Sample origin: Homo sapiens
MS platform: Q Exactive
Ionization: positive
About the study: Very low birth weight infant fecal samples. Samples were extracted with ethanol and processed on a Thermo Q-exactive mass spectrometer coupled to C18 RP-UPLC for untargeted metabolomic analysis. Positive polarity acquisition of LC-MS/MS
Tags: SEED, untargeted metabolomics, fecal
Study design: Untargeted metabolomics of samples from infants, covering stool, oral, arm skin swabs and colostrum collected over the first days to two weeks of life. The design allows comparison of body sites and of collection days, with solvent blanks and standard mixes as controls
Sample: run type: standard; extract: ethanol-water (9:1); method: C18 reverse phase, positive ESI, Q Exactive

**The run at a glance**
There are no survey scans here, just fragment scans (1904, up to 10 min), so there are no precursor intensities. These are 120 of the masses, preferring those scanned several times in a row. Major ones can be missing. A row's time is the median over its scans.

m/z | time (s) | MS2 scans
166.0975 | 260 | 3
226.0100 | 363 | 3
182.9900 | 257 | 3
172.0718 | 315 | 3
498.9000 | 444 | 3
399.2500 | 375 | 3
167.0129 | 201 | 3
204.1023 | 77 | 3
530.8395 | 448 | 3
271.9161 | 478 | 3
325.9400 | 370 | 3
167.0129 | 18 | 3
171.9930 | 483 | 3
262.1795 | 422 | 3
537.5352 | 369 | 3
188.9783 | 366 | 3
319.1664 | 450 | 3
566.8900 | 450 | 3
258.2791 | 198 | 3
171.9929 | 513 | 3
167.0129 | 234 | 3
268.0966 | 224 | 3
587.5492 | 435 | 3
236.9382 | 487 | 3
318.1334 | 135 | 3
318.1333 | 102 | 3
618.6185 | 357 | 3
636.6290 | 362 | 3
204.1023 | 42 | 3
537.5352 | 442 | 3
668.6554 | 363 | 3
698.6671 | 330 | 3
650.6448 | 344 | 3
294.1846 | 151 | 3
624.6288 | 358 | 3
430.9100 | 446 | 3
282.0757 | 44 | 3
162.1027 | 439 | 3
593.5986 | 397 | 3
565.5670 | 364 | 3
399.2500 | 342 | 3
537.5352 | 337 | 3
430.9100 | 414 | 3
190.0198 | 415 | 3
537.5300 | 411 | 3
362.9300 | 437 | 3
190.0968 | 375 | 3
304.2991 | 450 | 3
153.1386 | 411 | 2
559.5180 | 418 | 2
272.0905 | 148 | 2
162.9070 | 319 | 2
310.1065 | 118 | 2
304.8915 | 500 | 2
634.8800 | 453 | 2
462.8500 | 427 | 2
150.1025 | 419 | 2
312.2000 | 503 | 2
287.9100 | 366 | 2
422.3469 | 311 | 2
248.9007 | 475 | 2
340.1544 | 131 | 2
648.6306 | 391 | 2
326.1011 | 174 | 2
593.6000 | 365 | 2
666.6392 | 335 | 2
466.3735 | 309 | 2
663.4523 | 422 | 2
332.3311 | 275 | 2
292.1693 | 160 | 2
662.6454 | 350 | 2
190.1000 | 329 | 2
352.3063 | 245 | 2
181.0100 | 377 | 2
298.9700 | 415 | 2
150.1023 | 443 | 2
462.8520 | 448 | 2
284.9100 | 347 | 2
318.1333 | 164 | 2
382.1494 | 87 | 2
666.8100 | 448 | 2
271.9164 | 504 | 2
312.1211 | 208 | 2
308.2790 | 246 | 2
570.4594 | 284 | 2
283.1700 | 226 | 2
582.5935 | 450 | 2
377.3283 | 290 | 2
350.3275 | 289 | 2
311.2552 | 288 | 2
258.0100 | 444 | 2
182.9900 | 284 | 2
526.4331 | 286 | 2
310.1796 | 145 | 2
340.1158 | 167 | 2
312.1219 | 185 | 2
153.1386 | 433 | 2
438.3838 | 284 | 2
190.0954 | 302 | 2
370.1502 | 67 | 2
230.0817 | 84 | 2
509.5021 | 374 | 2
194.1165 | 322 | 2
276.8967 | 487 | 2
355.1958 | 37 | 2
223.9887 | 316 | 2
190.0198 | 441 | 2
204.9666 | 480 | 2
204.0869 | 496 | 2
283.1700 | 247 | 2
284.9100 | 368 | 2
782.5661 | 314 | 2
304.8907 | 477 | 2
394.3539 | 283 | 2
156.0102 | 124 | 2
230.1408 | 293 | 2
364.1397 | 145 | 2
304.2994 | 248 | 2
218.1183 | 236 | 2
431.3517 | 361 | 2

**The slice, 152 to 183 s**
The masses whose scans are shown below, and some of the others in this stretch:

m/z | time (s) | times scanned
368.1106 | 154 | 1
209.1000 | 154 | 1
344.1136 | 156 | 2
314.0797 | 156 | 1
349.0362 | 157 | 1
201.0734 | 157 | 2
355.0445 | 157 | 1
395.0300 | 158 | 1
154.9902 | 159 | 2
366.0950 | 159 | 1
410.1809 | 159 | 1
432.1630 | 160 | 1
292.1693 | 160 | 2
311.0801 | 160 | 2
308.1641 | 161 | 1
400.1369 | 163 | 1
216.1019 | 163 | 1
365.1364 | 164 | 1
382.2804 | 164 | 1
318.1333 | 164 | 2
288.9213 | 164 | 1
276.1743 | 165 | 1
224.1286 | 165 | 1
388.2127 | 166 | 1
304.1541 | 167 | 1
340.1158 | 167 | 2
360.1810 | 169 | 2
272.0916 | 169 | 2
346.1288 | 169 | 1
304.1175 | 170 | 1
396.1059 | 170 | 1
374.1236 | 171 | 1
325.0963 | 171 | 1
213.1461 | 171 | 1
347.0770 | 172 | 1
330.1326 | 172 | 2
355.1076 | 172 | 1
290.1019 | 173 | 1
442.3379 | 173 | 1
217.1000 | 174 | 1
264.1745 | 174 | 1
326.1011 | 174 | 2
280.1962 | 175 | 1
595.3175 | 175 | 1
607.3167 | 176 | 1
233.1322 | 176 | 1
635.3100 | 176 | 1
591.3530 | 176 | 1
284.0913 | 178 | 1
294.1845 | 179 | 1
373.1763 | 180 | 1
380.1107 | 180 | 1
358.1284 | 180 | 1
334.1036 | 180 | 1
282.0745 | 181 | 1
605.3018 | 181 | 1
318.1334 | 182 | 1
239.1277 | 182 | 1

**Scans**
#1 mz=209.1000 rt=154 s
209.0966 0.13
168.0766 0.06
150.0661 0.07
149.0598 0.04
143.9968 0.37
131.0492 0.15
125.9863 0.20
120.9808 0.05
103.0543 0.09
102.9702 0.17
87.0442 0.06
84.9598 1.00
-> Low-mass fragments fit 103.0543 C8H7+. Formula: undetermined. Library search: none.

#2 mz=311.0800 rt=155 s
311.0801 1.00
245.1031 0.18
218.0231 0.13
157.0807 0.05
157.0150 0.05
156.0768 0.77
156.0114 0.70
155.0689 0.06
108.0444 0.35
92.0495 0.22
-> Putatively Sulfadimethoxine (C12H14N4O4S, [M+H]+): COc1cc(NS(=O)(=O)c2ccc(N)cc2)nc(OC)n1 The spectrum does not separate it from Sulfadoxine (COc1ncnc(NS(=O)(=O)c2ccc(N)cc2)c1OC).
Peaks: 92.0495 = C6H6N+; 108.0444 = C6H6NO+; 156.0114 = C6H6NO2S+; 156.0768 = C6H10N3O2+; 218.0231 = C6H8N3O4S+ (C6H7N lost); 245.1031 = C12H13N4O2+ (H2O2S lost); 311.0801 = C12H15N4O4S+ (precursor)

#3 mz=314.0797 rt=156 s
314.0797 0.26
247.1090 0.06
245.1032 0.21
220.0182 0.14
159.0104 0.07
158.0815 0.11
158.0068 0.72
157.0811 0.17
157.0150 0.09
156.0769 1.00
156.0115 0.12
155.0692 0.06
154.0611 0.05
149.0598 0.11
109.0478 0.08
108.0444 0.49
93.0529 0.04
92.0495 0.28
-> Low-mass fragments fit 92.0495 C6H6N+. Formula candidates: C12H16N3O5S+ 0.11. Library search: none.

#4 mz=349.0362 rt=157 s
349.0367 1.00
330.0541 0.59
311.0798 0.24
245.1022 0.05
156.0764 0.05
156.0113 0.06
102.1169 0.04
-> Appears at about the same time as scan 2, and the two masses fit one molecule, C12H14N4O4S, as [M+H]+ there and [M+K]+ here. So this ion is probably C12H14KN4O4S+.

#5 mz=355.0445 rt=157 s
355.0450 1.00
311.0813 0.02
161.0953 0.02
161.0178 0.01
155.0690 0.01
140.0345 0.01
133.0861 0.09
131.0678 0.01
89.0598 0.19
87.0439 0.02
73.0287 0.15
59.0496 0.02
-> Comes out with scan 2, and the two masses fit one molecule, C12H14N4O4S, as [M+H]+ there and [M+2Na-H]+ here. From this scan alone: Low-mass fragments fit 140.0345 C6H6NO3+, 89.0598 C4H9O2+, 87.0439 C4H7O2+, 73.0287 C3H5O2+, 59.0496 C3H7O+. Formula: undetermined. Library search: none.

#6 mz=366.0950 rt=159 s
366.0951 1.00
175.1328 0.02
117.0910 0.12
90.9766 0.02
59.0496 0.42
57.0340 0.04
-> Likely formula C18H17NO6 ([M+Na]+, ion C18H17NNaO6+). This ion alone may not settle the call. (p = 0.71).
Peaks: 57.0340 = C3H5O+; 59.0496 = C3H7O+; 366.0951 = C18H17NNaO6+ (precursor)

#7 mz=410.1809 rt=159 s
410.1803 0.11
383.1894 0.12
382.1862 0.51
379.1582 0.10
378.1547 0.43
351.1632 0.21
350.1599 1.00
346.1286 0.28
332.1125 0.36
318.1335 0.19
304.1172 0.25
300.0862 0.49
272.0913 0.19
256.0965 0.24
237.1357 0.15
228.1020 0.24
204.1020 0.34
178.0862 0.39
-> Likely formula C20H27NO8 ([M+H]+, ion C20H28NO8+). (p = 0.85).
Peaks: 178.0862 = C10H12NO2+; 204.1020 = C12H14NO2+; 228.1020 = C14H14NO2+; 237.1357 = C13H19NO3+•; 304.1172 = C16H18NO5+; 318.1335 = C17H20NO5+ (C3H8O3 lost); 332.1125 = C17H18NO6+; 346.1286 = C18H20NO6+; 350.1599 = C18H24NO6+ (C2H4O2 lost); 378.1547 = C19H24NO7+ (CH4O lost); 382.1862 = C19H28NO7+ (CO lost); 410.1803 = C20H28NO8+ (precursor)

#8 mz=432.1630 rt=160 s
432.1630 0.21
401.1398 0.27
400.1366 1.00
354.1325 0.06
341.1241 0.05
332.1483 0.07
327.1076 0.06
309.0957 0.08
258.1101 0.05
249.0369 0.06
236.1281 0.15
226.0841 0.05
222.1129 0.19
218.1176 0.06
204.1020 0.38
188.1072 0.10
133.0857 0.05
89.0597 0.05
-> Appears at about the same time as scan 7, and together they fit one molecule, C20H27NO8, as [M+H]+ there and [M+Na]+ here. The ion is then C20H27NNaO8+.
Peaks: 89.0597 = C4H9O2+; 133.0857 = C6H13O3+; 188.1072 = C12H14NO+; 204.1020 = C12H14NO2+; 218.1176 = C13H16NO2+; 222.1129 = C12H16NO3+; 226.0841 = C12H13NNaO2+; 236.1281 = C13H18NO3+; 249.0369 = C10H10NaO6+; 258.1101 = C13H17NNaO3+; 327.1076 = C15H19O8+; 341.1241 = C16H21O8+ (C4H6NNa lost); 400.1366 = C19H23NNaO7+ (CH4O lost); 432.1630 = C20H27NNaO8+ (precursor)

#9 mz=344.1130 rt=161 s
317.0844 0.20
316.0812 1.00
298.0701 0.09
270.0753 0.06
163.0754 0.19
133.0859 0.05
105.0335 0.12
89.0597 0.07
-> Elutes with scan 6, and together they fit one molecule, C18H17NO6, as [M+Na]+ there and [M+H]+ here. That would make the ion C18H18NO6+.
Peaks: 89.0597 = C4H9O2+; 105.0335 = C7H5O+; 163.0754 = C10H11O2+; 270.0753 = C15H12NO4+ (C3H6O2 lost); 298.0701 = C16H12NO5+ (C2H6O lost); 316.0812 = C16H14NO6+ (C2H4 lost)

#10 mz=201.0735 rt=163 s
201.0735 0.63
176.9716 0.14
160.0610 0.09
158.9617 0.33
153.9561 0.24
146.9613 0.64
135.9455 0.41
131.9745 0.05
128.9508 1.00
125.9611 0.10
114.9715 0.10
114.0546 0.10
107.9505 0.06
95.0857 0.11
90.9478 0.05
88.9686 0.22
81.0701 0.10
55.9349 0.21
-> Likely inorganic or metal-containing ion. (p = 0.80)

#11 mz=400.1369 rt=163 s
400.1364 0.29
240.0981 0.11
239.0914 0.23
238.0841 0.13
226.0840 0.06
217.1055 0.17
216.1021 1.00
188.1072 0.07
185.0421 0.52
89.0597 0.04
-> Likely formula C19H23NO7 ([M+Na]+, ion C19H23NNaO7+). (p = 0.85).
Peaks: 89.0597 = C4H9O2+; 185.0421 = C6H10NaO5+; 188.1072 = C12H14NO+; 216.1021 = C13H14NO2+; 226.0840 = C12H13NNaO2+; 238.0841 = C13H13NNaO2+; 239.0914 = C12H15O5+; 240.0981 = C13H15NNaO2+; 400.1364 = C19H23NNaO7+ (precursor)

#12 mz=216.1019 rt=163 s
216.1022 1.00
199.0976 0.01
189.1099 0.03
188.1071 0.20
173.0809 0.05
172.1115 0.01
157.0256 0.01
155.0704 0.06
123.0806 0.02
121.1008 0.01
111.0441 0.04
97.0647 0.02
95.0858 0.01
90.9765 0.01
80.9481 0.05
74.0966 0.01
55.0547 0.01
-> Best ion formula, uncertain: C13H14NO2+. (p = 0.53).
Peaks: 55.0547 = C4H7+; 95.0858 = C7H11+; 97.0647 = C6H9O+; 111.0441 = C6H7O2+; 123.0806 = C8H11O+ (C5H3NO lost); 172.1115 = C12H14N+ (CO2 lost); 188.1071 = C12H14NO+ (CO lost); 216.1022 = C13H14NO2+ (precursor)

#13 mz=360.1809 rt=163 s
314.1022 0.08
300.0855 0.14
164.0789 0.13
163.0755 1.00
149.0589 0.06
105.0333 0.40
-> Tentatively Di(propylene glycol) dibenzoate, CC(COCC(C)OC(=O)c1ccccc1)OC(=O)c1ccccc1 (C20H22O5, [M+NH4]+). (p = 0.61).
Peaks: 105.0333 = C7H5O+; 149.0589 = C9H9O2+; 163.0755 = C10H11O2+
Possible structures for C20H22O5 [M+NH4]+ (probability): Di(propylene glycol) dibenzoate, CC(COCC(C)OC(=O)c1ccccc1)OC(=O)c1ccccc1: 61%; 2-(2-benzoyloxypropoxy)propyl benzoate, CC(COC(=O)c1ccccc1)OCC(C)OC(=O)c1ccccc1: 14%; 2-(1-benzoyloxypropan-2-yloxy)propyl benzoate, CC(COC(=O)c1ccccc1)OC(C)COC(=O)c1ccccc1: 6%; 3-(3-benzoyloxypropoxy)propyl benzoate, O=C(OCCCOCCCOC(=O)c1ccccc1)c1ccccc1: 4%; something else: 15%

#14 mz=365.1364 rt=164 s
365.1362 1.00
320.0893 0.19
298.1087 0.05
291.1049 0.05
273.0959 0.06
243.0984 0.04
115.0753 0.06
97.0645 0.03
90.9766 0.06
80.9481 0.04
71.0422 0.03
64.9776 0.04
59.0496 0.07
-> Best ion formula, uncertain: C20H22NaO5+. A better scan would help confirm this.

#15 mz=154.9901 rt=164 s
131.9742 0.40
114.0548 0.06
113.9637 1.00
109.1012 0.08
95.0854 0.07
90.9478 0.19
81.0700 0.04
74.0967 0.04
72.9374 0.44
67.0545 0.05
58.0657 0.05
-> Likely inorganic or metal-containing ion. (p = 0.80)

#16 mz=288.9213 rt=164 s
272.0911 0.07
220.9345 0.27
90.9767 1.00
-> Likely inorganic or metal-containing ion. (p = 0.80)

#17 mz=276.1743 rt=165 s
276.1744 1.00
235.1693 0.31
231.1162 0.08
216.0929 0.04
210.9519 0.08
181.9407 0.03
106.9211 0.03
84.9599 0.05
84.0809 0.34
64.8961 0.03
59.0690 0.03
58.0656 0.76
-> Best ion formula, uncertain: C20H22N+. A better scan would help confirm this. (p = 0.76).
Peaks: 58.0656 = C3H8N+; 84.0809 = C5H10N+; 231.1162 = C18H15+ (C2H7N lost); 276.1744 = C20H22N+ (precursor)
Possible structures for C20H21N [M+H]+ (probability): cyclobenzaprine, CN(C)CCC=C1c2ccccc2C=Cc2ccccc21: 20%; something else: 80%

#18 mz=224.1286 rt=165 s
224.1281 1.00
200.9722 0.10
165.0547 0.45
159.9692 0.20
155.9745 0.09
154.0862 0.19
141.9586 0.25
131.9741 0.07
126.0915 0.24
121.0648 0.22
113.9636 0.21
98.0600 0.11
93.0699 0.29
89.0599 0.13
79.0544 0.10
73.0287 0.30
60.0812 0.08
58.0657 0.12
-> Best ion formula, uncertain: C12H18NO3+. (p = 0.85).
Peaks: 58.0657 = C3H8N+; 60.0812 = C3H10N+; 73.0287 = C3H5O2+; 79.0544 = C6H7+; 93.0699 = C7H9+; 98.0600 = C5H8NO+; 121.0648 = C8H9O+; 126.0915 = C7H12NO+ (C5H6O2 lost); 154.0862 = C8H12NO2+ (C4H6O lost); 165.0547 = C9H9O3+ (C3H9N lost); 224.1281 = C12H18NO3+ (precursor)

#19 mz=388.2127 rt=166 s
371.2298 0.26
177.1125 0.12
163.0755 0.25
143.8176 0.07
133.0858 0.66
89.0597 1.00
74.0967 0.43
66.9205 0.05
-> Best ion formula, uncertain: C22H30NO5+. (p = 0.64).
Peaks: 74.0967 = C4H12N+; 163.0755 = C10H11O2+

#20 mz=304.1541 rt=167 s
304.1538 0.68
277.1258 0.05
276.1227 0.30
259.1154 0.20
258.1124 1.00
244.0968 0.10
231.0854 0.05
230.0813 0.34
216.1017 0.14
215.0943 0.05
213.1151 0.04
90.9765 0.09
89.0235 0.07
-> Likely formula C17H21NO4 ([M+H]+, ion C17H22NO4+). (p = 0.86).
Peaks: 89.0235 = C3H5O3+; 216.1017 = C13H14NO2+ (C4H8O2 lost); 230.0813 = C13H12NO3+ (C4H10O lost); 244.0968 = C14H14NO3+ (C3H8O lost); 258.1124 = C15H16NO3+ (C2H6O lost); 276.1227 = C15H18NO4+ (C2H4 lost); 304.1538 = C17H22NO4+ (precursor)

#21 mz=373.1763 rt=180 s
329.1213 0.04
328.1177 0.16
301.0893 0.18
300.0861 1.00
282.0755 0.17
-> Precursor loses C2H7N to 328.1177. Formula candidates: C20H25N2O5+ 0.36. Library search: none.

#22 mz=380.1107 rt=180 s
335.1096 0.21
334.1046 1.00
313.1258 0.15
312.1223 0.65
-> Likely formula C19H19NO6 ([M+Na]+, ion C19H19NNaO6+). This ion alone may not settle the call. (p = 0.82).
Peaks: 334.1046 = C18H17NNaO4+ (CH2O2 lost)

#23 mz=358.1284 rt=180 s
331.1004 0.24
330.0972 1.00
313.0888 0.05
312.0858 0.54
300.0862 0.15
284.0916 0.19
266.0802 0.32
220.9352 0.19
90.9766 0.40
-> Elutes with scan 22, and the two masses fit one molecule, C19H19NO6, as [M+Na]+ there and [M+H]+ here. That would make the ion C19H20NO6+.
Peaks: 266.0802 = C16H12NO3+ (C3H8O3 lost); 284.0916 = C16H14NO4+ (C3H6O2 lost); 300.0862 = C16H14NO5+ (C3H6O lost); 312.0858 = C17H14NO5+ (C2H6O lost); 330.0972 = C17H16NO6+ (C2H4 lost)
Possible structures for C19H19NO6 [M+H]+ (probability): CCOC(=O)c1cn2c(cc1=O)-c1cc3c(cc1CC2)OCC(O)CO3: 10%; something else: 90%

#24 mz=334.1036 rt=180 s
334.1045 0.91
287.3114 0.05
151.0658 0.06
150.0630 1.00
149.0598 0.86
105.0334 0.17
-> Likely formula C18H17NO4 ([M+Na]+, ion C18H17NNaO4+). This ion alone may not settle the call. (p = 0.81).
Peaks: 105.0334 = C7H5O+; 149.0598 = C9H9O2+; 334.1045 = C18H17NNaO4+ (precursor)

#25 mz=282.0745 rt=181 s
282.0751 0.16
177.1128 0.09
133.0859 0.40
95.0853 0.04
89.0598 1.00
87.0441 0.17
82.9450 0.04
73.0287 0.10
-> Low-mass fragments fit 89.0598 C4H9O2+, 87.0441 C4H7O2+, 73.0287 C3H5O2+. Formula candidates: C9H17NO7P+ 0.26. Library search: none.

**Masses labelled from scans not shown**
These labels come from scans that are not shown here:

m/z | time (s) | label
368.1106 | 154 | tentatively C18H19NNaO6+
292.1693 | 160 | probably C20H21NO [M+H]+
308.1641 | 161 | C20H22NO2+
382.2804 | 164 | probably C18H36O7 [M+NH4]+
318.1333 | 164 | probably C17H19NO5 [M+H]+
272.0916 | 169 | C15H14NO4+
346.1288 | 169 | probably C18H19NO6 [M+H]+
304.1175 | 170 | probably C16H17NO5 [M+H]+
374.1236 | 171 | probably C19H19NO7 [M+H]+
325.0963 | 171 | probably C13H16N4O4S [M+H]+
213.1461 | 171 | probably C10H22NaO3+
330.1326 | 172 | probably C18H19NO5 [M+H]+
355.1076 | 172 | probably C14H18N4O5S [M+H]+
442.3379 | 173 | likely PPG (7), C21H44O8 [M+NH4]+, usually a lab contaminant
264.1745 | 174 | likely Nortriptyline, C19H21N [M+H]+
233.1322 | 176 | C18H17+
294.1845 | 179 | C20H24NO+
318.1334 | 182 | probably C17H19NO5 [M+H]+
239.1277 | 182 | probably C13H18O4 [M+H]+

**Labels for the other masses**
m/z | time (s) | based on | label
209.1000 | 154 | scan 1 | unknown
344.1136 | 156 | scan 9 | probably C18H17NO6 [M+H]+
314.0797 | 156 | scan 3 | unknown
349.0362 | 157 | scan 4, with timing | probably [M+K]+ of the molecule that gives 311.0801 (putatively Sulfadimethoxine or an isomer), often an added standard
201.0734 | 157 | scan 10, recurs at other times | probably an inorganic or metal-containing ion (perhaps background, or a peak's tail)
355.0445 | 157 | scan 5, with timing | probably [M+2Na-H]+ of the molecule that gives 311.0801 (putatively Sulfadimethoxine or an isomer), often an added standard
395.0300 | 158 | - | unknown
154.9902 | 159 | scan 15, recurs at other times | probably an inorganic or metal-containing ion (perhaps background, or a peak's tail)
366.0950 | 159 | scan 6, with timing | probably [M+Na]+ of the molecule that gives 344.1136 (C18H17NO6)
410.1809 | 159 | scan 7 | probably C20H27NO8 [M+H]+
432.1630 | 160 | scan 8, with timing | probably [M+Na]+ of the molecule that gives 410.1809 (C20H27NO8)
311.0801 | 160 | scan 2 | putatively Sulfadimethoxine or an isomer, C12H14N4O4S [M+H]+, often an added standard
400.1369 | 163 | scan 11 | probably C19H23NO7 [M+Na]+
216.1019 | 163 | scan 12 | tentatively C13H14NO2+
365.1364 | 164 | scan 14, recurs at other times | tentatively C20H22NaO5+ (perhaps background, or a peak's tail)
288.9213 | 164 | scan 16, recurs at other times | probably an inorganic or metal-containing ion (perhaps background, or a peak's tail)
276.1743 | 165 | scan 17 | tentatively C20H22N+
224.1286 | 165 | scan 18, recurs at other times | tentatively C12H18NO3+ (perhaps background, or a peak's tail)
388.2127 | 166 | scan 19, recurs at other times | tentatively C22H30NO5+ (perhaps background, or a peak's tail)
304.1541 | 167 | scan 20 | probably C17H21NO4 [M+H]+
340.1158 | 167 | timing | probably [M+Na]+ of the molecule that gives 318.1333 (C17H19NO5)
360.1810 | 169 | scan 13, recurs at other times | tentatively Di(propylene glycol) dibenzoate, C20H22O5 [M+NH4]+, usually a lab contaminant (perhaps background, or a peak's tail)
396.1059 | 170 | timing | probably [M+Na]+ of the molecule that gives 374.1236 (C19H19NO7)
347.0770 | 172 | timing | probably [M+Na]+ of the molecule that gives 325.0963 (C13H16N4O4S)
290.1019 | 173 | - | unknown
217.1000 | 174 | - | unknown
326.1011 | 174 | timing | probably [M+Na]+ of the molecule that gives 304.1175 (C16H17NO5)
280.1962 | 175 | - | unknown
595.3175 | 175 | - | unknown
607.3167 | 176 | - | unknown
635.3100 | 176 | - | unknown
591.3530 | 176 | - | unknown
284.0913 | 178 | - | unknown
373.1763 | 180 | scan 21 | unknown
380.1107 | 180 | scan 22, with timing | probably [M+Na]+ of the molecule that gives 358.1284 (C19H19NO6)
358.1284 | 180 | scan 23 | probably C19H19NO6 [M+H]+
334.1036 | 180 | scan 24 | probably C18H17NO4 [M+Na]+
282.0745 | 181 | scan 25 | unknown
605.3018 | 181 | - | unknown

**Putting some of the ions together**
- At 156 s, 2 masses probably come from one molecule, C18H17NO6: 344.1136 [M+H]+ and 366.0950 [M+Na]+.
- At 159 s, 2 masses probably come from one molecule, C20H27NO8: 410.1809 [M+H]+ and 432.1630 [M+Na]+.
- At 160 s, 3 masses probably come from one molecule, putatively Sulfadimethoxine or an isomer (C12H14N4O4S), often an added standard: 311.0801 [M+H]+, 349.0362 [M+K]+ and 355.0445 [M+2Na-H]+.
- At 164 s, 2 masses probably come from one molecule, C17H19NO5: 318.1333 [M+H]+ and 340.1158 [M+Na]+.
- At 170 s, 2 masses probably come from one molecule, C16H17NO5: 304.1175 [M+H]+ and 326.1011 [M+Na]+.
- At 171 s, 2 masses probably come from one molecule, C19H19NO7: 374.1236 [M+H]+ and 396.1059 [M+Na]+.
- At 171 s, 2 masses probably come from one molecule, C13H16N4O4S: 325.0963 [M+H]+ and 347.0770 [M+Na]+.
- At 180 s, 2 masses probably come from one molecule, C19H19NO6: 358.1284 [M+H]+ and 380.1107 [M+Na]+.